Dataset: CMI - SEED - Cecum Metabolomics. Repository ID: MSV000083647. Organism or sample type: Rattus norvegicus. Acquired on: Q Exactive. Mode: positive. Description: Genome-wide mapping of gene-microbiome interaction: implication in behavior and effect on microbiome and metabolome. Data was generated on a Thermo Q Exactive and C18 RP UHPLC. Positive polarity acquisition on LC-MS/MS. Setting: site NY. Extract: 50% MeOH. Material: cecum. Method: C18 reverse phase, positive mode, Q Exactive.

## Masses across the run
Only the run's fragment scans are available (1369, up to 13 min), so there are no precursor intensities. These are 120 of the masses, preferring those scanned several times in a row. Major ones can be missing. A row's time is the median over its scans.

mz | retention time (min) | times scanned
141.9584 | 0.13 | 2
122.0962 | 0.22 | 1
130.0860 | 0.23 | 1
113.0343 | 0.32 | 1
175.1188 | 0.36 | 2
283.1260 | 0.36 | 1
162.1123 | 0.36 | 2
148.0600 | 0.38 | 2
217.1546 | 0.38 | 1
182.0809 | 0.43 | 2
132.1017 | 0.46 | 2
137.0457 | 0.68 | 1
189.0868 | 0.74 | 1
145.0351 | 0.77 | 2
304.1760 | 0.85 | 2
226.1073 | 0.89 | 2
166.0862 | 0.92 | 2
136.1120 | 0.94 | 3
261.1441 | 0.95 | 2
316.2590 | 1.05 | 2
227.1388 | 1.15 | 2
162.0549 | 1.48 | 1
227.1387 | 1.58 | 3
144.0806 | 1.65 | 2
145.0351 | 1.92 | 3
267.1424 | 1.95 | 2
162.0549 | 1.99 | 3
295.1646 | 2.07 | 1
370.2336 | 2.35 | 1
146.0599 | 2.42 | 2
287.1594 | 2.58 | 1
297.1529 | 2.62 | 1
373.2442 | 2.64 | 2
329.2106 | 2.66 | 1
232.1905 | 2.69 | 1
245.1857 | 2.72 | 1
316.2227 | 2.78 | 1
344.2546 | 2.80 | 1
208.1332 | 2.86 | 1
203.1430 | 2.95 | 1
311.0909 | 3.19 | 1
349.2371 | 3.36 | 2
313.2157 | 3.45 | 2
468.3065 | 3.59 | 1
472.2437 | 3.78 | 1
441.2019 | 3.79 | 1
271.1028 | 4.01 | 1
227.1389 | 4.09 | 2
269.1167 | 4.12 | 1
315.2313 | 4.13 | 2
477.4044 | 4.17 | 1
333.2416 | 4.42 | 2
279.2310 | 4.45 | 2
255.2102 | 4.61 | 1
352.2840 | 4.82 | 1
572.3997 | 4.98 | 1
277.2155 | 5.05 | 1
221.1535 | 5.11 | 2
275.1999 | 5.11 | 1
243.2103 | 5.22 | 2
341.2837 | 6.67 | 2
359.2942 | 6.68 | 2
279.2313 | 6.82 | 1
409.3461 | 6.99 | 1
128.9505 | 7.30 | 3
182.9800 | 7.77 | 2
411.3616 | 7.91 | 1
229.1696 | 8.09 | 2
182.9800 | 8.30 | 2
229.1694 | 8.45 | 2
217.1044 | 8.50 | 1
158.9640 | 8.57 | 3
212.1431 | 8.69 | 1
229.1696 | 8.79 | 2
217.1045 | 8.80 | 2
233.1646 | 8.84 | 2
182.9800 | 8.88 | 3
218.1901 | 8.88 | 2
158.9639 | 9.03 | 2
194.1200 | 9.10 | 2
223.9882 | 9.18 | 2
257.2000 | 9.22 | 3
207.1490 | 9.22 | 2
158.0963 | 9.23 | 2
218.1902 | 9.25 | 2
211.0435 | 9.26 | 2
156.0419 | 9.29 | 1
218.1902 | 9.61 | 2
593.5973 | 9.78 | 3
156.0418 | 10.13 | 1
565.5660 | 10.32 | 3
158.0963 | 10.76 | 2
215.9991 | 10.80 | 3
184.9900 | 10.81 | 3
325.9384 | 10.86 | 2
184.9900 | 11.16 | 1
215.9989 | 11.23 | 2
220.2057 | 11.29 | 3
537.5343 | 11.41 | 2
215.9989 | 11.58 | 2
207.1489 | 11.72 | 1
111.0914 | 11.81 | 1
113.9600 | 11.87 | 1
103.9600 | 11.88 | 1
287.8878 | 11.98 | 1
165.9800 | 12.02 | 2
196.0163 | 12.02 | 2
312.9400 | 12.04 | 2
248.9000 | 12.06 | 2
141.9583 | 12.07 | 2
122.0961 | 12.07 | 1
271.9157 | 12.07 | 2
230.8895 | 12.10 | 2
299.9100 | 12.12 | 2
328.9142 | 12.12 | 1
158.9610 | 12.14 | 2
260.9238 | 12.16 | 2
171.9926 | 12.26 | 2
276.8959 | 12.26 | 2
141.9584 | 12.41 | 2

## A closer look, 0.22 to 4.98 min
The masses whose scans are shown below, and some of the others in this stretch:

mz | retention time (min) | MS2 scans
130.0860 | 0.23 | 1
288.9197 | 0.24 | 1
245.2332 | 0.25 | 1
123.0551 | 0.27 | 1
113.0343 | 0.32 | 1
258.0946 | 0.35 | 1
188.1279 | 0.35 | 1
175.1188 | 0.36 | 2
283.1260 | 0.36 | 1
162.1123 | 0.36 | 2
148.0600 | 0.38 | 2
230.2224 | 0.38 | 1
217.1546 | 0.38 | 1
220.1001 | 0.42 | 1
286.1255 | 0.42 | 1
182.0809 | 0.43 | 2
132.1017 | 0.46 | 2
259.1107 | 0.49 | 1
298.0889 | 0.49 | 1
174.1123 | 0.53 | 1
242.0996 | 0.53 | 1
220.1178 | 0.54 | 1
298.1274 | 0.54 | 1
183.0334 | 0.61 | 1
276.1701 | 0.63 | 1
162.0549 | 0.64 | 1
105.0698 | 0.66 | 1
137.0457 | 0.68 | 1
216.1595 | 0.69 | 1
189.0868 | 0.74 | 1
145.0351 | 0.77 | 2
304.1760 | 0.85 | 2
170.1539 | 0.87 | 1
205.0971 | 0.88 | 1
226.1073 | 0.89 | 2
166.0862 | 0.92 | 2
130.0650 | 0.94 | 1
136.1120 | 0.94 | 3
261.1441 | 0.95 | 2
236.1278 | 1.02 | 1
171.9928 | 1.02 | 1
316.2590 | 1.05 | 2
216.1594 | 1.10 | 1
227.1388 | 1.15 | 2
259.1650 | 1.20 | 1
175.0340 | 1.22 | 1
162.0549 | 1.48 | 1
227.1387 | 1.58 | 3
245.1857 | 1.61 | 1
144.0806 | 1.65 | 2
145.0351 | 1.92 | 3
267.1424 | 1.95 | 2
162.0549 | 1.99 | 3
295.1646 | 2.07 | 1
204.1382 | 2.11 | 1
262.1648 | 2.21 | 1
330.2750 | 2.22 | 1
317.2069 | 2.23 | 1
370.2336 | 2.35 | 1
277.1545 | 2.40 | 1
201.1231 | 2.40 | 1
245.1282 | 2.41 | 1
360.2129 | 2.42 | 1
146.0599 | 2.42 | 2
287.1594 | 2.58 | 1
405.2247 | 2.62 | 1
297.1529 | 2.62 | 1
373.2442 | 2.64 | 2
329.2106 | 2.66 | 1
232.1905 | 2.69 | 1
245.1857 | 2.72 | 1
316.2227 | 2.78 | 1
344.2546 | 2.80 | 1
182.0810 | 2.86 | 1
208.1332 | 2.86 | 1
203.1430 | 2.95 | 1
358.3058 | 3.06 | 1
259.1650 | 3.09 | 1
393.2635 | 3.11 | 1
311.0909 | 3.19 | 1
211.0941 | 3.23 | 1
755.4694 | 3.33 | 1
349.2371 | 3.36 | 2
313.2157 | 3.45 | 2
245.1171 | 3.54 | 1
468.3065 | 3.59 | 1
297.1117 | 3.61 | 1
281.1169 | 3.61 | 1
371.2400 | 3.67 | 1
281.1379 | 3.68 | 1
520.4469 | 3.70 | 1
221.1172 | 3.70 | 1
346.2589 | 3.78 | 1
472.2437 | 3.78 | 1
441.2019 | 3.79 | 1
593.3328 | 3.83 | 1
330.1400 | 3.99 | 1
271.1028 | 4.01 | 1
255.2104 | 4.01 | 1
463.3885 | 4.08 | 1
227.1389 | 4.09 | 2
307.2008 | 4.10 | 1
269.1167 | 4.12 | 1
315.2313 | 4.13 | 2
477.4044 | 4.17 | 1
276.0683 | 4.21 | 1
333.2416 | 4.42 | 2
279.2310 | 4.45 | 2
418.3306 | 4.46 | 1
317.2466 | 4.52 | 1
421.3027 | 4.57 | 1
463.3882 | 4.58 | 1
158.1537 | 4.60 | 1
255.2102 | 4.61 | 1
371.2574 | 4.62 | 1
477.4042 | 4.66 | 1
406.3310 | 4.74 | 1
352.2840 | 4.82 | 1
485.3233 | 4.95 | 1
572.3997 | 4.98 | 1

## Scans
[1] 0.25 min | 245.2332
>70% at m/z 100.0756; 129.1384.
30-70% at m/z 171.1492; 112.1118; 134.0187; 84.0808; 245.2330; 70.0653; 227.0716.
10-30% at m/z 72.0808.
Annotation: Formula C12H28N4O, ion [M+H]+. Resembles N1-acetylspermine (OC(C)=NCCCNCCCCNCCCN) but not peak for peak; possibly an isomer.
Assigned peaks:
70.0653 C4H8N+
72.0808 C4H10N+
84.0808 C5H10N+
100.0756 C5H10NO+
112.1118 C7H14N+
129.1384 C7H17N2+
171.1492 C9H19N2O+ loss of C3H10N2
245.2330 C12H29N4O+ (precursor)

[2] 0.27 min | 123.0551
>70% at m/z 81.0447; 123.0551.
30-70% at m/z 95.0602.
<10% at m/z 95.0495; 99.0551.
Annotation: Composition C6H7N2O+; not identified further. Estimated probability 1.00. Likely class: Azoles.
Assigned peaks:
81.0447 C4H5N2+ loss of C2H2O
95.0602 C5H7N2+ loss of CO
123.0551 C6H7N2O+ (precursor)

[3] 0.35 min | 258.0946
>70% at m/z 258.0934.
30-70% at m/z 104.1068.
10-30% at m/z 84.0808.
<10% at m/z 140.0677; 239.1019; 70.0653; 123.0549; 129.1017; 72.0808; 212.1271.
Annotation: Composition C9H17NNaO6+; not identified further. Another ion of the same compound would help confirm this. Estimated probability 0.92.
Assigned peaks:
70.0653 C4H8N+
72.0808 C4H10N+
84.0808 C5H10N+
104.1068 C5H14NO+
140.0677 C5H11NNaO2+
258.0934 C9H17NNaO6+ (precursor)

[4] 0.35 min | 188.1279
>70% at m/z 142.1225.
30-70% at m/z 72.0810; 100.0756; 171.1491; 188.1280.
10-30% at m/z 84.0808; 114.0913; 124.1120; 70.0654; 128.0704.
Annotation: Composition C9H18NO3+; not identified further. Estimated probability 0.99.
Assigned peaks:
70.0654 C4H8N+
72.0810 C4H10N+
84.0808 C5H10N+
100.0756 C5H10NO+ loss of C4H8O2
114.0913 C6H12NO+ loss of C3H6O2
124.1120 C8H14N+ loss of CH2O2 + H2O
128.0704 C6H10NO2+ loss of C3H8O
142.1225 C8H16NO+ loss of CH2O2
188.1280 C9H18NO3+ (precursor)

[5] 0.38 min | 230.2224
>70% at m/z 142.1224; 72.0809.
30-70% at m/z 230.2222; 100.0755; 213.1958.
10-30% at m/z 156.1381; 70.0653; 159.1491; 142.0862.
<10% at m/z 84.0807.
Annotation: C12H28N3O+; most likely C12H27N3O as [M+H]+. No structure assigned. Estimated probability 0.98. Likely class: Carboximidic acids and derivatives.
Assigned peaks:
70.0653 C4H8N+
72.0809 C4H10N+
84.0807 C5H10N+
100.0755 C5H10NO+
142.1224 C8H16NO+ loss of C4H12N2
156.1381 C9H18NO+ loss of C3H10N2
159.1491 C8H19N2O+ loss of C4H9N
213.1958 C12H25N2O+ loss of NH3
230.2222 C12H28N3O+ (precursor)
Structure candidates for C12H27N3O [M+H]+, most likely first:
11% CCCCC(=O)NCCCNCCCCN (in silico)
5% CC(C)CC(=O)NCCCNCCCCN (in silico)
84% other

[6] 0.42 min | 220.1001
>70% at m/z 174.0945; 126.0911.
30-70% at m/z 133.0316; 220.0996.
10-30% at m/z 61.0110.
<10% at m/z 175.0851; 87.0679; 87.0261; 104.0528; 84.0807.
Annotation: Level 3: related to the [M+H]+ ion of Methionine, CSCCC(N)C(=O)O, with +C4H6O (+70.0419 Da). 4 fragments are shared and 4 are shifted. Ion C9H18NO3S+, neutral C9H17NO3S. The link is tentative.
Assigned peaks:
61.0110 C2H5S+
87.0261 C4H7S+
104.0528 C4H10NS+
126.0911 C7H12NO+ loss of C2H6O2S
133.0316 C5H9O2S+ loss of C4H9NO
174.0945 C8H16NOS+ loss of CH2O2
220.0996 C9H18NO3S+ (precursor)

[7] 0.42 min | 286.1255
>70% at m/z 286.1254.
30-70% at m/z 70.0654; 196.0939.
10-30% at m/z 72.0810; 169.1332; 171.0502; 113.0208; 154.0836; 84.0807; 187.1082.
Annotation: Composition C11H21NNaO6+; not identified further. Estimated probability 0.94. Likely class: Carboxylic acids and derivatives.
Assigned peaks:
70.0654 C4H8N+
72.0810 C4H10N+
84.0807 C5H10N+
113.0208 C3H6NaO3+
154.0836 C6H13NNaO2+
196.0939 C8H15NNaO3+ loss of C3H6O3
286.1254 C11H21NNaO6+ (precursor)

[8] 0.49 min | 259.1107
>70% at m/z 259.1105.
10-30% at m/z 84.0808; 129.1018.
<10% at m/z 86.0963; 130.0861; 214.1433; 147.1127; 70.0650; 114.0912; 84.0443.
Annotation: C11H19N2O3S+; most likely C11H18N2O3S as [M+H]+. No structure assigned. Estimated probability 0.79.
Assigned peaks:
70.0650 C4H8N+
84.0443 C4H6NO+
84.0808 C5H10N+
86.0963 C5H12N+
114.0912 C6H12NO+
129.1018 C6H13N2O+
130.0861 C6H12NO2+
147.1127 C6H15N2O2+
259.1105 C11H19N2O3S+ (precursor)

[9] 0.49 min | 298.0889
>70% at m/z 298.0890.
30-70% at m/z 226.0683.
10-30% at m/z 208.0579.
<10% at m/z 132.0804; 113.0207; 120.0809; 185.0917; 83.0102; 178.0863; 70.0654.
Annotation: C11H17NNaO7+; most likely C11H17NO7 as [M+Na]+. No structure assigned. Estimated probability 0.97.
Assigned peaks:
70.0654 C4H8N+
83.0102 C2H4NaO2+
113.0207 C3H6NaO3+
120.0809 C8H10N+
132.0804 C9H10N+
178.0863 C10H12NO2+
208.0579 C8H11NNaO4+ loss of C3H6O3
226.0683 C8H13NNaO5+ loss of C3H4O2
298.0890 C11H17NNaO7+ (precursor)
Structure candidates for C11H17NO7 [M+Na]+, most likely first:
48% CC(O)=NC1C2OCC(O2)C(O)C1OC(C)C(=O)O
5% CC(=O)NC1C2COC(O2)C(O)C1OC(C)C(=O)O
47% other

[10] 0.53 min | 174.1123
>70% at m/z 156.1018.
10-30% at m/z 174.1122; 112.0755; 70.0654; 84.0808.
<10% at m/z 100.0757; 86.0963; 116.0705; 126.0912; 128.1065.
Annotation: C8H16NO3+; most likely C8H15NO3 as [M+H]+. No structure assigned. Estimated probability 0.97.
Assigned peaks:
70.0654 C4H8N+
84.0808 C5H10N+ loss of C3H6O3
86.0963 C5H12N+ loss of C3H4O3
100.0757 C5H10NO+ loss of C3H6O2
112.0755 C6H10NO+ loss of C2H6O2
116.0705 C5H10NO2+ loss of C3H6O
126.0912 C7H12NO+ loss of CH4O2
128.1065 C7H14NO+ loss of CH2O2
156.1018 C8H14NO2+ loss of H2O
174.1122 C8H16NO3+ (precursor)

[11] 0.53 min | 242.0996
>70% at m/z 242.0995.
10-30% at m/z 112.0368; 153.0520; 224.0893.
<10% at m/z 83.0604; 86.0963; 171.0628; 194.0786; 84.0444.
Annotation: Level 2: pantothenic acid | C9H17NO5 | [M+Na]+ | CC(C)(CO)C(O)C(=O)NCCC(=O)O Regioisomers cannot be ruled out by MS2.
Assigned peaks:
112.0368 C3H7NNaO2+
153.0520 C6H10NaO3+ loss of C3H7NO2
171.0628 C6H12NaO4+ loss of C3H5NO
194.0786 C8H13NNaO3+ loss of CH4O2
224.0893 C9H15NNaO4+ loss of H2O
242.0995 C9H17NNaO5+ (precursor)

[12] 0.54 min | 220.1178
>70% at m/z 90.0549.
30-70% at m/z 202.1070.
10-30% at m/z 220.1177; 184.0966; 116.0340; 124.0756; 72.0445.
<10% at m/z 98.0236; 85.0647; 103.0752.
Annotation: Comes out with scan 11, and together they fit one molecule, C9H17NO5, as [M+Na]+ there and [M+H]+ here. [M+H]+ of pantothenic acid (C9H17NO5); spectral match. CC(C)(CO)C(O)C(=O)NCCC(=O)O.
Assigned peaks:
72.0445 C3H6NO+
85.0647 C5H9O+
90.0549 C3H8NO2+
98.0236 C4H4NO2+
103.0752 C5H11O2+ (*C(O)C(C)(C)CO)
116.0340 C4H6NO3+ (*C(=O)NCCC(=O)O)
124.0756 C7H10NO+
184.0966 C9H14NO3+ loss of 2 H2O
202.1070 C9H16NO4+ loss of H2O
220.1177 C9H18NO5+ (precursor)

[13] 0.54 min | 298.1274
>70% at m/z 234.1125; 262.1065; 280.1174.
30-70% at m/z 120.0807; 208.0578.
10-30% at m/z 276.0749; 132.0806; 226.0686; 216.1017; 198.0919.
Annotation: C14H20NO6+; most likely C14H19NO6 as [M+H]+. No structure assigned. Estimated probability 0.94. Likely class: Carboxylic acids and derivatives.
Assigned peaks:
120.0807 C8H10N+
132.0806 C9H10N+
198.0919 C13H12NO+
216.1017 C13H14NO2+
234.1125 C13H16NO3+ loss of CH2O2 + H2O
262.1065 C14H16NO4+ loss of 2 H2O
280.1174 C14H18NO5+ loss of H2O
Structure candidates for C14H19NO6 [M+H]+, most likely first:
24% O=C(O)C(Cc1ccccc1)NCC1(O)OCC(O)C1O
19% O=C(O)C(Cc1ccccc1)NCC(=O)C(O)C(O)CO
57% other

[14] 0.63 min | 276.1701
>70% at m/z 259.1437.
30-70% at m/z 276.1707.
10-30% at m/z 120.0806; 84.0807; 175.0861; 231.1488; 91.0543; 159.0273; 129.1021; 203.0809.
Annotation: Composition C15H22N3O2+; not identified further. Estimated probability 1.00.
Assigned peaks:
84.0807 C5H10N+
91.0543 C7H7+
120.0806 C8H10N+
129.1021 C6H13N2O+
175.0861 C10H11N2O+
203.0809 C11H11N2O2+ loss of C4H11N
231.1488 C14H19N2O+ loss of CH3NO
259.1437 C15H19N2O2+ loss of NH3
276.1707 C15H22N3O2+ (precursor)
Structure candidates for C15H21N3O2 [M+H]+, most likely first:
41% 3-(4-aminobutyl)-6-benzylpiperazine-2,5-dione, NCCCCC1NC(=O)C(Cc2ccccc2)NC1=O
59% other

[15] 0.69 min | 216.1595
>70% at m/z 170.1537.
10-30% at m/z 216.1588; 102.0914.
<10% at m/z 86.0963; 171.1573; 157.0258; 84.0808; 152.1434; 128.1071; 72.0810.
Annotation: C11H22NO3+; most likely C11H21NO3 as [M+H]+. No structure assigned. Estimated probability 0.92. Likely class: Carboxylic acids and derivatives.
Assigned peaks:
72.0810 C4H10N+
84.0808 C5H10N+
86.0963 C5H12N+
102.0914 C5H12NO+
128.1071 C7H14NO+ loss of C4H8O2
152.1434 C10H18N+ loss of CH2O2 + H2O
170.1537 C10H20NO+ loss of CH2O2
216.1588 C11H22NO3+ (precursor)

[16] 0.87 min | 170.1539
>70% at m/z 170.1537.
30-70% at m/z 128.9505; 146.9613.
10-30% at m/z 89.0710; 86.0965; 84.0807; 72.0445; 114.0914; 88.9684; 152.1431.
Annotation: Composition C10H20NO+; not identified further.

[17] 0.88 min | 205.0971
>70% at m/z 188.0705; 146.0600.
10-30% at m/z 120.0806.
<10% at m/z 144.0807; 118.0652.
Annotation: Tentatively 2-(1H-indol-3-ylmethylamino)acetic acid, O=C(O)CNCc1c[nH]c2ccccc12 or a related isomer (C11H12N2O2, [M+H]+). Estimated probability 0.56. Likely class: Indoles and derivatives.
Assigned peaks:
118.0652 C8H8N+ loss of C3H5NO2
120.0806 C8H10N+ loss of C3H3NO2
144.0807 C10H10N+ loss of CH3NO2
146.0600 C9H8NO+ loss of C2H5NO
188.0705 C11H10NO2+ loss of NH3

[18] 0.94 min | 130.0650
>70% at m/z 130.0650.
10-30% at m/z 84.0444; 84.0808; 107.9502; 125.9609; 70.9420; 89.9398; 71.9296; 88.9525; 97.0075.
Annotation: Best ion formula, uncertain: C9H8N+. May be an in-source fragment. Some main peaks are unassigned, so the spectrum may be mixed.

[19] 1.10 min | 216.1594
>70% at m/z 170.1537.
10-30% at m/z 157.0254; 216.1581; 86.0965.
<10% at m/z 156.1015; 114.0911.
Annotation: C11H22NO3+; most likely C11H21NO3 as [M+H]+. No structure assigned. Estimated probability 0.94. Likely class: Carboxylic acids and derivatives.
Assigned peaks:
86.0965 C5H12N+
114.0911 C6H12NO+
156.1015 C8H14NO2+ loss of C3H8O
170.1537 C10H20NO+ loss of CH2O2
216.1581 C11H22NO3+ (precursor)
Structure candidates for C11H21NO3 [M+H]+, most likely first:
23% CCC(C)C(NC(C)CC(C)=O)C(=O)O
11% CC(=O)CC(C)NC(CC(C)C)C(=O)O
66% other

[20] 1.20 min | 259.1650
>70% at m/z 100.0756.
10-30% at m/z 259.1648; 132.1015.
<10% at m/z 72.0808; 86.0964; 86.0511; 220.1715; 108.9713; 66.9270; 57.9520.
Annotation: C12H23N2O4+; most likely C12H22N2O4 as [M+H]+. No structure assigned. Estimated probability 0.96.
Assigned peaks:
72.0808 C4H10N+
86.0964 C5H12N+
100.0756 C5H10NO+
132.1015 C6H14NO2+
259.1648 C12H23N2O4+ (precursor)

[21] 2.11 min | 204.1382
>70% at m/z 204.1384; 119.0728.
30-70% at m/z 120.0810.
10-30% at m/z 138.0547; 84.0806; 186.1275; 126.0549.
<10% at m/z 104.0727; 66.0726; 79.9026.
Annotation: Composition C13H18NO+; not identified further. Estimated probability 0.93.
Assigned peaks:
84.0806 C5H10N+
119.0728 C8H9N+•
120.0810 C8H10N+ loss of C5H8O
186.1275 C13H16N+ loss of H2O
204.1384 C13H18NO+ (precursor)

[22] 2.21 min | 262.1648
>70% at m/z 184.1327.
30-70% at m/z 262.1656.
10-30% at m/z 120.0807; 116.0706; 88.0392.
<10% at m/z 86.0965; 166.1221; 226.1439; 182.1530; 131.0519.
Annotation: C12H24NO5+; most likely C12H23NO5 as [M+H]+. No structure assigned. Estimated probability 0.97.
Assigned peaks:
86.0965 C5H12N+
88.0392 C3H6NO2+
116.0706 C5H10NO2+
120.0807 C8H10N+
166.1221 C10H16NO+
182.1530 C11H20NO+ loss of CH4O4
184.1327 C10H18NO2+ loss of C2H6O3
226.1439 C12H20NO3+ loss of 2 H2O
262.1656 C12H24NO5+ (precursor)

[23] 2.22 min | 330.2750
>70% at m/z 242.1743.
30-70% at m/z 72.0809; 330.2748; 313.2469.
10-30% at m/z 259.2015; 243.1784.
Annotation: C17H36N3O3+; most likely C17H35N3O3 as [M+H]+. No structure assigned. Estimated probability 0.94.
Assigned peaks:
72.0809 C4H10N+
242.1743 C13H24NO3+ loss of C4H12N2
259.2015 C13H27N2O3+ loss of C4H9N
330.2748 C17H36N3O3+ (precursor)
Structure candidates for C17H35N3O3 [M+H]+, most likely first:
14% NCCCCNCCCNC(=O)CCCCCCCCC(=O)O (in silico)
7% NCCCNCCCCNC(=O)CCCCCCCCC(=O)O (in silico)
79% other

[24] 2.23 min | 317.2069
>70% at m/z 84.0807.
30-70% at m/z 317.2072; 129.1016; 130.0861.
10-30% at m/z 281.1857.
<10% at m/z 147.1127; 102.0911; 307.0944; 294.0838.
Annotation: C15H29N2O5+; most likely C15H28N2O5 as [M+H]+. No structure assigned. Estimated probability 0.97. Likely class: Carboxylic acids and derivatives.
Assigned peaks:
84.0807 C5H10N+
102.0911 C5H12NO+
129.1016 C6H13N2O+
130.0861 C6H12NO2+
147.1127 C6H15N2O2+
281.1857 C15H25N2O3+ loss of 2 H2O
317.2072 C15H29N2O5+ (precursor)
Structure candidates for C15H28N2O5 [M+H]+, most likely first:
17% 9-[[(1S)-5-amino-1-carboxypentyl]amino]-9-oxononanoic acid, NCCCCC(NC(=O)CCCCCCCC(=O)O)C(=O)O (in silico)
11% 9-[[(5S)-5-amino-5-carboxypentyl]amino]-9-oxononanoic acid, NC(CCCCNC(=O)CCCCCCCC(=O)O)C(=O)O
72% other

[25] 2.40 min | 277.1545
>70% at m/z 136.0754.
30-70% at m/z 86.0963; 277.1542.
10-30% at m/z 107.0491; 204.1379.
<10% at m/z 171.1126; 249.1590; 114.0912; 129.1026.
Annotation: Neutral formula C15H20N2O3 ([M+H]+); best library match Cyclo(Tyr-Leu), SMILES CC(C)CC1NC(=O)C(Cc2ccc(O)cc2)NC1=O. Stereochemistry is not determined.
Assigned peaks:
86.0963 C5H12N+
107.0491 C7H7O+
136.0754 C8H10NO+
171.1126 C8H15N2O2+
204.1379 C13H18NO+ loss of C2H3NO2
277.1542 C15H21N2O3+ (precursor)

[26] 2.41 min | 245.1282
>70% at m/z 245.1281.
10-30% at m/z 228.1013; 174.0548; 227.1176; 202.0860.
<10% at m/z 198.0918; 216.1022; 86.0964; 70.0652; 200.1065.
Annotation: Composition C14H17N2O2+; not identified further. Estimated probability 1.00.
Assigned peaks:
70.0652 C4H8N+
86.0964 C5H12N+
174.0548 C10H8NO2+ loss of C4H9N
198.0918 C13H12NO+ loss of CH5NO
200.1065 C13H14NO+ loss of CH3NO
202.0860 C12H12NO2+ loss of C2H5N
216.1022 C13H14NO2+ loss of CH3N
227.1176 C14H15N2O+ loss of H2O
228.1013 C14H14NO2+ loss of NH3
245.1281 C14H17N2O2+ (precursor)

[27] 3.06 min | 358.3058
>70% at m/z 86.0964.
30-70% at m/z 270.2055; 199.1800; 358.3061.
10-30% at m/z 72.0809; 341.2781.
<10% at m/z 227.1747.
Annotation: C19H40N3O3+; most likely C19H39N3O3 as [M+H]+. No structure assigned. Estimated probability 0.72.
Assigned peaks:
72.0809 C4H10N+
86.0964 C5H12N+
199.1800 C11H23N2O+
227.1747 C12H23N2O2+
270.2055 C15H28NO3+ loss of C4H12N2
358.3061 C19H40N3O3+ (precursor)
Structure candidates for C19H39N3O3 [M+H]+, most likely first:
14% NCCCCNCCCNC(=O)CCCCCCCCCCC(=O)O (in silico)
86% other

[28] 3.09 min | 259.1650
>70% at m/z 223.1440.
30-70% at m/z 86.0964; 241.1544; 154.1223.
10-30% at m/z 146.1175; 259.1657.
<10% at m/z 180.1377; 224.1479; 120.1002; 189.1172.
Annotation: Composition C12H23N2O4+; not identified further. Estimated probability 0.99.
Assigned peaks:
86.0964 C5H12N+
146.1175 C7H16NO2+
154.1223 C9H16NO+
180.1377 C11H18NO+ loss of CH5NO3
223.1440 C12H19N2O2+ loss of 2 H2O
241.1544 C12H21N2O3+ loss of H2O
259.1657 C12H23N2O4+ (precursor)

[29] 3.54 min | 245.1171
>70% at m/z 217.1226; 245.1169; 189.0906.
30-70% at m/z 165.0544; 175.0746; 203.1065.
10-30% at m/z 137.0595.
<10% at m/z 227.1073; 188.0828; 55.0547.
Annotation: Composition C15H17O3+; not identified further. Estimated probability 1.00.
Assigned peaks:
55.0547 C4H7+
137.0595 C8H9O2+
165.0544 C9H9O3+ loss of C6H8
175.0746 C11H11O2+ loss of C4H6O
189.0906 C12H13O2+ loss of C3H4O
203.1065 C13H15O2+ loss of C2H2O
217.1226 C14H17O2+ loss of CO
227.1073 C15H15O2+ loss of H2O
245.1169 C15H17O3+ (precursor)

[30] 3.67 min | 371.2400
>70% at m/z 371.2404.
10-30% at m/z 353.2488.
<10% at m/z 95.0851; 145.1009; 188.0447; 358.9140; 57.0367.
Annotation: Small ions: 145.1009 C11H13+, 95.0851 C7H11+. Formula: undetermined. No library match.

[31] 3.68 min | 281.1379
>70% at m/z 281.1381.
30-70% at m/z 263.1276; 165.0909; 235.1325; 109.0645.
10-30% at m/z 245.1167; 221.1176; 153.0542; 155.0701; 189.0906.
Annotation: Composition C15H21O5+; not identified further. Estimated probability 0.99.
Assigned peaks:
109.0645 C7H9O+
153.0542 C8H9O3+
155.0701 C8H11O3+
165.0909 C10H13O2+
189.0906 C12H13O2+ loss of C3H8O3
221.1176 C13H17O3+ loss of C2H4O2
235.1325 C14H19O3+ loss of CH2O2
245.1167 C15H17O3+ loss of 2 H2O
263.1276 C15H19O4+ loss of H2O
281.1381 C15H21O5+ (precursor)

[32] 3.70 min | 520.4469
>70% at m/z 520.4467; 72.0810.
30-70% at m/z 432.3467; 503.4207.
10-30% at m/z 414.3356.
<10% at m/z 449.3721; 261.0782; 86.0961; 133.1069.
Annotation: C31H58N3O3+; most likely C31H57N3O3 as [M+H]+. No structure assigned. Estimated probability 0.99. Likely class: Steroids and steroid derivatives.
Assigned peaks:
72.0810 C4H10N+
86.0961 C5H12N+
432.3467 C27H46NO3+ loss of C4H12N2
449.3721 C27H49N2O3+ loss of C4H9N
503.4207 C31H55N2O3+ loss of NH3
520.4467 C31H58N3O3+ (precursor)
Structure candidates for C31H57N3O3 [M+H]+, most likely first:
13% CC(CCC(=O)NCCCNCCCCN)C1CCC2C3CC(O)C4CC(O)CCC4(C)C3CCC12C (in silico)
6% CC(CCC(=O)NCCCCNCCCN)C1CCC2C3CCC4CC(O)CCC4(C)C3CC(O)C12C (in silico)
3% CC(CCC(=O)NCCCNCCCCN)C1CCC2C3C(O)CC4CC(O)CCC4(C)C3CCC12C (in silico)
78% other

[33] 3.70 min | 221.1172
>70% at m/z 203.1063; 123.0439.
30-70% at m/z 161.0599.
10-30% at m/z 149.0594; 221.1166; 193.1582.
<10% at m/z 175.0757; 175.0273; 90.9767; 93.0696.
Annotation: Composition C13H17O3+; not identified further. Estimated probability 0.99.
Assigned peaks:
93.0696 C7H9+
123.0439 C7H7O2+ loss of C6H10O
149.0594 C9H9O2+ loss of C4H8O
161.0599 C10H9O2+ loss of C3H8O
175.0757 C11H11O2+ loss of C2H6O
203.1063 C13H15O2+ loss of H2O
221.1166 C13H17O3+ (precursor)

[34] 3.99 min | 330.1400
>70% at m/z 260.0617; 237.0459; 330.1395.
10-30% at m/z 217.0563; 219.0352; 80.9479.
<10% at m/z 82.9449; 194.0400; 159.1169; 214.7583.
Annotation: C12H20N5O6+; most likely C6H8N2O3 as [2M+NH4]+. No structure assigned. Another ion of the same compound would help confirm this. Estimated probability 0.90.
Assigned peaks:
194.0400 C4H8N3O6+
217.0563 C6H9N4O5+
219.0352 C5H7N4O6+
260.0617 C7H10N5O6+ loss of C5H10
330.1395 C12H20N5O6+ (precursor)

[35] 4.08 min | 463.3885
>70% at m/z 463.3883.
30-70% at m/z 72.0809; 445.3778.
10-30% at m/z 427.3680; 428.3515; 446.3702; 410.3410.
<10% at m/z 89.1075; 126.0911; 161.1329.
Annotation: C28H51N2O3+; most likely C28H50N2O3 as [M+H]+. No structure assigned. Estimated probability 0.97. Likely class: Steroids and steroid derivatives.
Assigned peaks:
72.0809 C4H10N+
89.1075 C4H13N2+
126.0911 C7H12NO+
161.1329 C12H17+
410.3410 C28H44NO+ loss of 2 H2O + NH3
427.3680 C28H47N2O+ loss of 2 H2O
428.3515 C28H46NO2+ loss of H2O + NH3
445.3778 C28H49N2O2+ loss of H2O
463.3883 C28H51N2O3+ (precursor)

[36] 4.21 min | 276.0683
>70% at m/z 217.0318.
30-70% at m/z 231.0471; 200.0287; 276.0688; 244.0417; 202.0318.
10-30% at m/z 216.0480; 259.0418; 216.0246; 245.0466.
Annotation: Composition C14H14NO3S+; not identified further. Estimated probability 0.97.
Assigned peaks:
200.0287 C12H8OS+•
202.0318 C11H8NOS+ loss of C3H6O2
216.0246 C12H8O2S+•
216.0480 C12H10NOS+ loss of C2H4O2
217.0318 C12H9O2S+ loss of C2H5NO
231.0471 C13H11O2S+ loss of CH3NO
244.0417 C13H10NO2S+ loss of CH4O
259.0418 C14H11O3S+ loss of NH3
276.0688 C14H14NO3S+ (precursor)

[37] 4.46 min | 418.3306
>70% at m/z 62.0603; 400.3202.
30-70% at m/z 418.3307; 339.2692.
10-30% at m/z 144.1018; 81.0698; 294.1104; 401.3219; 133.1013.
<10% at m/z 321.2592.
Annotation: Composition C26H44NO3+; not identified further. Estimated probability 0.99. Likely class: Steroids and steroid derivatives.
Assigned peaks:
62.0603 C2H8NO+
81.0698 C6H9+
133.1013 C10H13+
144.1018 C7H14NO2+
400.3202 C26H42NO2+ loss of H2O
418.3307 C26H44NO3+ (precursor)
Structure candidates, most likely first:
19% CC(CCC(=O)OCCN)C1CCC2C3CC(O)C4CC(O)CCC4(C)C3CCC12C as [M+H-H2O]+
5% CC(CCC(=O)NCCO)C1CCC2C3CCC4CC(=O)CCC4(C)C3CCC12C as [M+H]+ (in silico)
4% CC(CCC(=O)OCCN)C1CCC2C3C(O)CC4CC(O)CCC4(C)C3CCC12C as [M+H-H2O]+ (in silico)
3% CC(CCC(=O)OCCN)C1CCC2C3CCC4CC(O)CCC4(C)C3CC(O)C12C as [M+H-H2O]+ (in silico)
69% other

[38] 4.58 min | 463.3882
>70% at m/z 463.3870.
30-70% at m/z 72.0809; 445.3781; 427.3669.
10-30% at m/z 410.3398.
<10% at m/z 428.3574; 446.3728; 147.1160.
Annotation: C28H51N2O3+; most likely C28H50N2O3 as [M+H]+. No structure assigned. Estimated probability 0.98.
Assigned peaks:
72.0809 C4H10N+
147.1160 C11H15+
410.3398 C28H44NO+ loss of 2 H2O + NH3
427.3669 C28H47N2O+ loss of 2 H2O
445.3781 C28H49N2O2+ loss of H2O
463.3870 C28H51N2O3+ (precursor)

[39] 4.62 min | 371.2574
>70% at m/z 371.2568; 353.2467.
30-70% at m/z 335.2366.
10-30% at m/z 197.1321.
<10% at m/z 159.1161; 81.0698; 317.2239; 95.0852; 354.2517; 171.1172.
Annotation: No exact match. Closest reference: Deoxycholic acid, CC(CCC(=O)O)C1CCC2C3CCC4CC(O)CCC4(C)C3CC(O)C12C ([M+H-H2O]+ 375.2894), shifted by -4.0313 (-H4). 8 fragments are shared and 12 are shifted. That gives C24H35O3+. Treat the relationship as a lead only.
Assigned peaks:
81.0698 C6H9+
95.0852 C7H11+
159.1161 C12H15+
171.1172 C13H15+
197.1321 C15H17+
335.2366 C24H31O+ loss of 2 H2O
353.2467 C24H33O2+ loss of H2O
371.2568 C24H35O3+ (precursor)

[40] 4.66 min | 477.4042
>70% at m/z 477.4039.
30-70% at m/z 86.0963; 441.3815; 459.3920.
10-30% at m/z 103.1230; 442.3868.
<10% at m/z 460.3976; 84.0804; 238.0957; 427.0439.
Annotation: C29H53N2O3+; most likely C29H52N2O3 as [M+H]+. No structure assigned.

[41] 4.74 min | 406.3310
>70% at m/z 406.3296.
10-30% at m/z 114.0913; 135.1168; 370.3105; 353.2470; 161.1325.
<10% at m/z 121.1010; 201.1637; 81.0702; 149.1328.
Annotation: C25H44NO3+; most likely C25H43NO3 as [M+H]+. No structure assigned. Estimated probability 0.92. Likely class: Steroids and steroid derivatives.
Assigned peaks:
81.0702 C6H9+
114.0913 C6H12NO+
121.1010 C9H13+
135.1168 C10H15+
149.1328 C11H17+
161.1325 C12H17+
201.1637 C15H21+
370.3105 C25H40NO+ loss of 2 H2O
406.3296 C25H44NO3+ (precursor)
Structure candidates for C25H43NO3 [M+H]+, most likely first:
7% COC(=O)CCC(C)C1CCC2C3C(O)CC4CC(N)CCC4(C)C3CCC12C
7% CC(CC(=O)N(C)C)C1CCC2C3C(O)CC4CC(O)CCC4(C)C3CCC12C (in silico)
5% CNC(=O)CCC(C)C1CCC2C3C(O)CC4CC(O)CCC4(C)C3CCC12C (in silico)
4% COC(=O)CCC(C)C1CCC2C3C(N)CC4CC(O)CCC4(C)C3CCC12C
77% other

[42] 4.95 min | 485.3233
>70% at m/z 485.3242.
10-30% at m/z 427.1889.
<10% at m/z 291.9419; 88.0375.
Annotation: Best ion formula, uncertain: C28H46NaO5+. Another ion of the same compound would help confirm this.

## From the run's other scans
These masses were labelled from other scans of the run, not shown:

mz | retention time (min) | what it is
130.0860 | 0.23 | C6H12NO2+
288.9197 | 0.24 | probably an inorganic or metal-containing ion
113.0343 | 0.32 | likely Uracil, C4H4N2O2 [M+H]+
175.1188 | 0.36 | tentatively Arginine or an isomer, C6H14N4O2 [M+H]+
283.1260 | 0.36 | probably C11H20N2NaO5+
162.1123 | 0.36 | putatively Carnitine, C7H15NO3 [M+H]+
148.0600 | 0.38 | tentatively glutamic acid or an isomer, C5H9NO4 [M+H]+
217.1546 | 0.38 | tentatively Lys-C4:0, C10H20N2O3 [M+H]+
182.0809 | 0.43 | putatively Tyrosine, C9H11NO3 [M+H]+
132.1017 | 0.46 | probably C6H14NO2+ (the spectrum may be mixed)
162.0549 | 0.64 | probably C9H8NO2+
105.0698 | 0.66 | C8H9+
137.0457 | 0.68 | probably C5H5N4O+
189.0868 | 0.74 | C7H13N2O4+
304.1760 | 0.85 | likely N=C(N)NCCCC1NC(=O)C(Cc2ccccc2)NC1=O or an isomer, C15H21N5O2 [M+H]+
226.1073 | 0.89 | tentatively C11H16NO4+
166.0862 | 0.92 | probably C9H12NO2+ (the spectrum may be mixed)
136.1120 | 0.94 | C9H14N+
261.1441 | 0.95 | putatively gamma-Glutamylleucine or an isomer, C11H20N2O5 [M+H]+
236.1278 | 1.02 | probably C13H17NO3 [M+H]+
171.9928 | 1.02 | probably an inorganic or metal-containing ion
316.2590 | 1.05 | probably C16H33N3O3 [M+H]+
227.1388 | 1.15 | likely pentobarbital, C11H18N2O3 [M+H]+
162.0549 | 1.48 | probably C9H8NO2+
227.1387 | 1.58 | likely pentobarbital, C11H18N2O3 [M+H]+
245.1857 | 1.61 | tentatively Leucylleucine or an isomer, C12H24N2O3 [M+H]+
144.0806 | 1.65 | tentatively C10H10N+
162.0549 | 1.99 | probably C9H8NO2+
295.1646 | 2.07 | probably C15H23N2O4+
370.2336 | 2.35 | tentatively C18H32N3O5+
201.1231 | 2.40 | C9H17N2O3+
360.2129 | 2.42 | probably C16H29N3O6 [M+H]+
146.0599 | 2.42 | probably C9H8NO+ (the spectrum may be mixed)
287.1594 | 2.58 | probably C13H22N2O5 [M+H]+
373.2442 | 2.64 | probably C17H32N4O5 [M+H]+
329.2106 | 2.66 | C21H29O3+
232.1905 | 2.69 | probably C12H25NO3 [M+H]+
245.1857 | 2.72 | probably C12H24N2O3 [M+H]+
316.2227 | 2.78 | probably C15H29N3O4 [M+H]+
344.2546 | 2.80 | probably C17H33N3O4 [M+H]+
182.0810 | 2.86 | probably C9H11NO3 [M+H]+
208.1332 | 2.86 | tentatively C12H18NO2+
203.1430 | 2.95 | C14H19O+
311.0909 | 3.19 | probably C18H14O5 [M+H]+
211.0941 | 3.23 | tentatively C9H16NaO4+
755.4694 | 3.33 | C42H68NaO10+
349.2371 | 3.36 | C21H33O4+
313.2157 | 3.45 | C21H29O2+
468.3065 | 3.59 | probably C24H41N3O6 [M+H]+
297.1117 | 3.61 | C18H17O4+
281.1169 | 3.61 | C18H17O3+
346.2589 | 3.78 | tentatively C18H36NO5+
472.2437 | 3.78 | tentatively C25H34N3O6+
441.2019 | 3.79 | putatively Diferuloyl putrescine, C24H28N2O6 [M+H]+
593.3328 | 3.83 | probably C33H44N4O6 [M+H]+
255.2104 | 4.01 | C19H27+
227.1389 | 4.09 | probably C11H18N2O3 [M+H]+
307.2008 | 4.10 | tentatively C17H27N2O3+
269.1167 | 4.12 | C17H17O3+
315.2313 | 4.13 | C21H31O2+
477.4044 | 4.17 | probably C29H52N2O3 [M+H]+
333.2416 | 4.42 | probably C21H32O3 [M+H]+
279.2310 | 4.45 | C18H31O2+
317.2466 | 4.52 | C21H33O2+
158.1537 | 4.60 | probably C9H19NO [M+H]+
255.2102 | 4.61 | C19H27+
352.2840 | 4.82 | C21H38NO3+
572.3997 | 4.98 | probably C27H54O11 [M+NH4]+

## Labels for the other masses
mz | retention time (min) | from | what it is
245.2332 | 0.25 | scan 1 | tentatively N1-acetylspermine or an isomer, C12H28N4O [M+H]+
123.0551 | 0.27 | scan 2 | C6H7N2O+
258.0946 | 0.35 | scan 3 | probably C9H17NNaO6+
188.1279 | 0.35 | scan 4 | C9H18NO3+
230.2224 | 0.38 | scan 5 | probably C12H27N3O [M+H]+
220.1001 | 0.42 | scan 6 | probably C9H17NO3S [M+H]+
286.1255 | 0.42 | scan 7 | C11H21NNaO6+
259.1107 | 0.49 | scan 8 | probably C11H18N2O3S [M+H]+
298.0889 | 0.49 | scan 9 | probably C11H17NO7 [M+Na]+
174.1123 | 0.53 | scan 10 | probably C8H15NO3 [M+H]+
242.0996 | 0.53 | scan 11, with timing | probably [M+Na]+ of the molecule that gives 220.1178 (putatively pantothenic acid)
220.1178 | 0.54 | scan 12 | putatively pantothenic acid, C9H17NO5 [M+H]+
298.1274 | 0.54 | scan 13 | probably C14H19NO6 [M+H]+
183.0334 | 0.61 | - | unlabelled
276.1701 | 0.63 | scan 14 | C15H22N3O2+
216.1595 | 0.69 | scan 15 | probably C11H21NO3 [M+H]+
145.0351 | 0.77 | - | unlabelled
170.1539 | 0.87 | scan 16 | probably C10H20NO+
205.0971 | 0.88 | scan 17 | tentatively 2-(1H-indol-3-ylmethylamino)acetic acid or an isomer, C11H12N2O2 [M+H]+
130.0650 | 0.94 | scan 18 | tentatively C9H8N+ (the spectrum may be mixed)
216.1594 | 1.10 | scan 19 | probably C11H21NO3 [M+H]+
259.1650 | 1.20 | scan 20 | probably C12H22N2O4 [M+H]+
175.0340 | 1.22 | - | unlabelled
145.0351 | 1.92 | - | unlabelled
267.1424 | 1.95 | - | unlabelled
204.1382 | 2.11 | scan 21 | C13H18NO+
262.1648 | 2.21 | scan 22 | probably C12H23NO5 [M+H]+
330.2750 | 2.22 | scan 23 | probably C17H35N3O3 [M+H]+
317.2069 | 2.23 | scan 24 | probably C15H28N2O5 [M+H]+
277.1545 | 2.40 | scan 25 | putatively Cyclo(Tyr-Leu) or an isomer, C15H20N2O3 [M+H]+
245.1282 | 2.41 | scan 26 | C14H17N2O2+
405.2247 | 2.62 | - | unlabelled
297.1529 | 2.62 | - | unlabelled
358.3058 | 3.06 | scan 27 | probably C19H39N3O3 [M+H]+
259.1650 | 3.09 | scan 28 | C12H23N2O4+
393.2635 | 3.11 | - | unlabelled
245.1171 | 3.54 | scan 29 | C15H17O3+
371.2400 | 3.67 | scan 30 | unlabelled
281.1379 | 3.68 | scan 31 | C15H21O5+
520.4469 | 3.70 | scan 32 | probably C31H57N3O3 [M+H]+
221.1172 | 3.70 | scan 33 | C13H17O3+
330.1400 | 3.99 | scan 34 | probably C6H8N2O3 [2M+NH4]+
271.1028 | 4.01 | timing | probably [M+2Na-H]+ of the molecule that gives 227.1389 (C11H18N2O3)
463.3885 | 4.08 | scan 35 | probably C28H50N2O3 [M+H]+
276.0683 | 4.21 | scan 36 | C14H14NO3S+
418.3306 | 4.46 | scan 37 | C26H44NO3+
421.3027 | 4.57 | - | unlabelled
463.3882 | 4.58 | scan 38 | probably C28H50N2O3 [M+H]+
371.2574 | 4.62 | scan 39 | C24H35O3+
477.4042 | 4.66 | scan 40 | probably C29H52N2O3 [M+H]+
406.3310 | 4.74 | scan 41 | probably C25H43NO3 [M+H]+
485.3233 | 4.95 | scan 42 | tentatively C28H46NaO5+

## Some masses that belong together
- At 0.54 min, 2 masses probably come from one molecule, putatively pantothenic acid (C9H17NO5): 220.1178 [M+H]+ and 242.0996 [M+Na]+.
- At 4.09 min, 2 masses probably come from one molecule, C11H18N2O3: 227.1389 [M+H]+ and 271.1028 [M+2Na-H]+.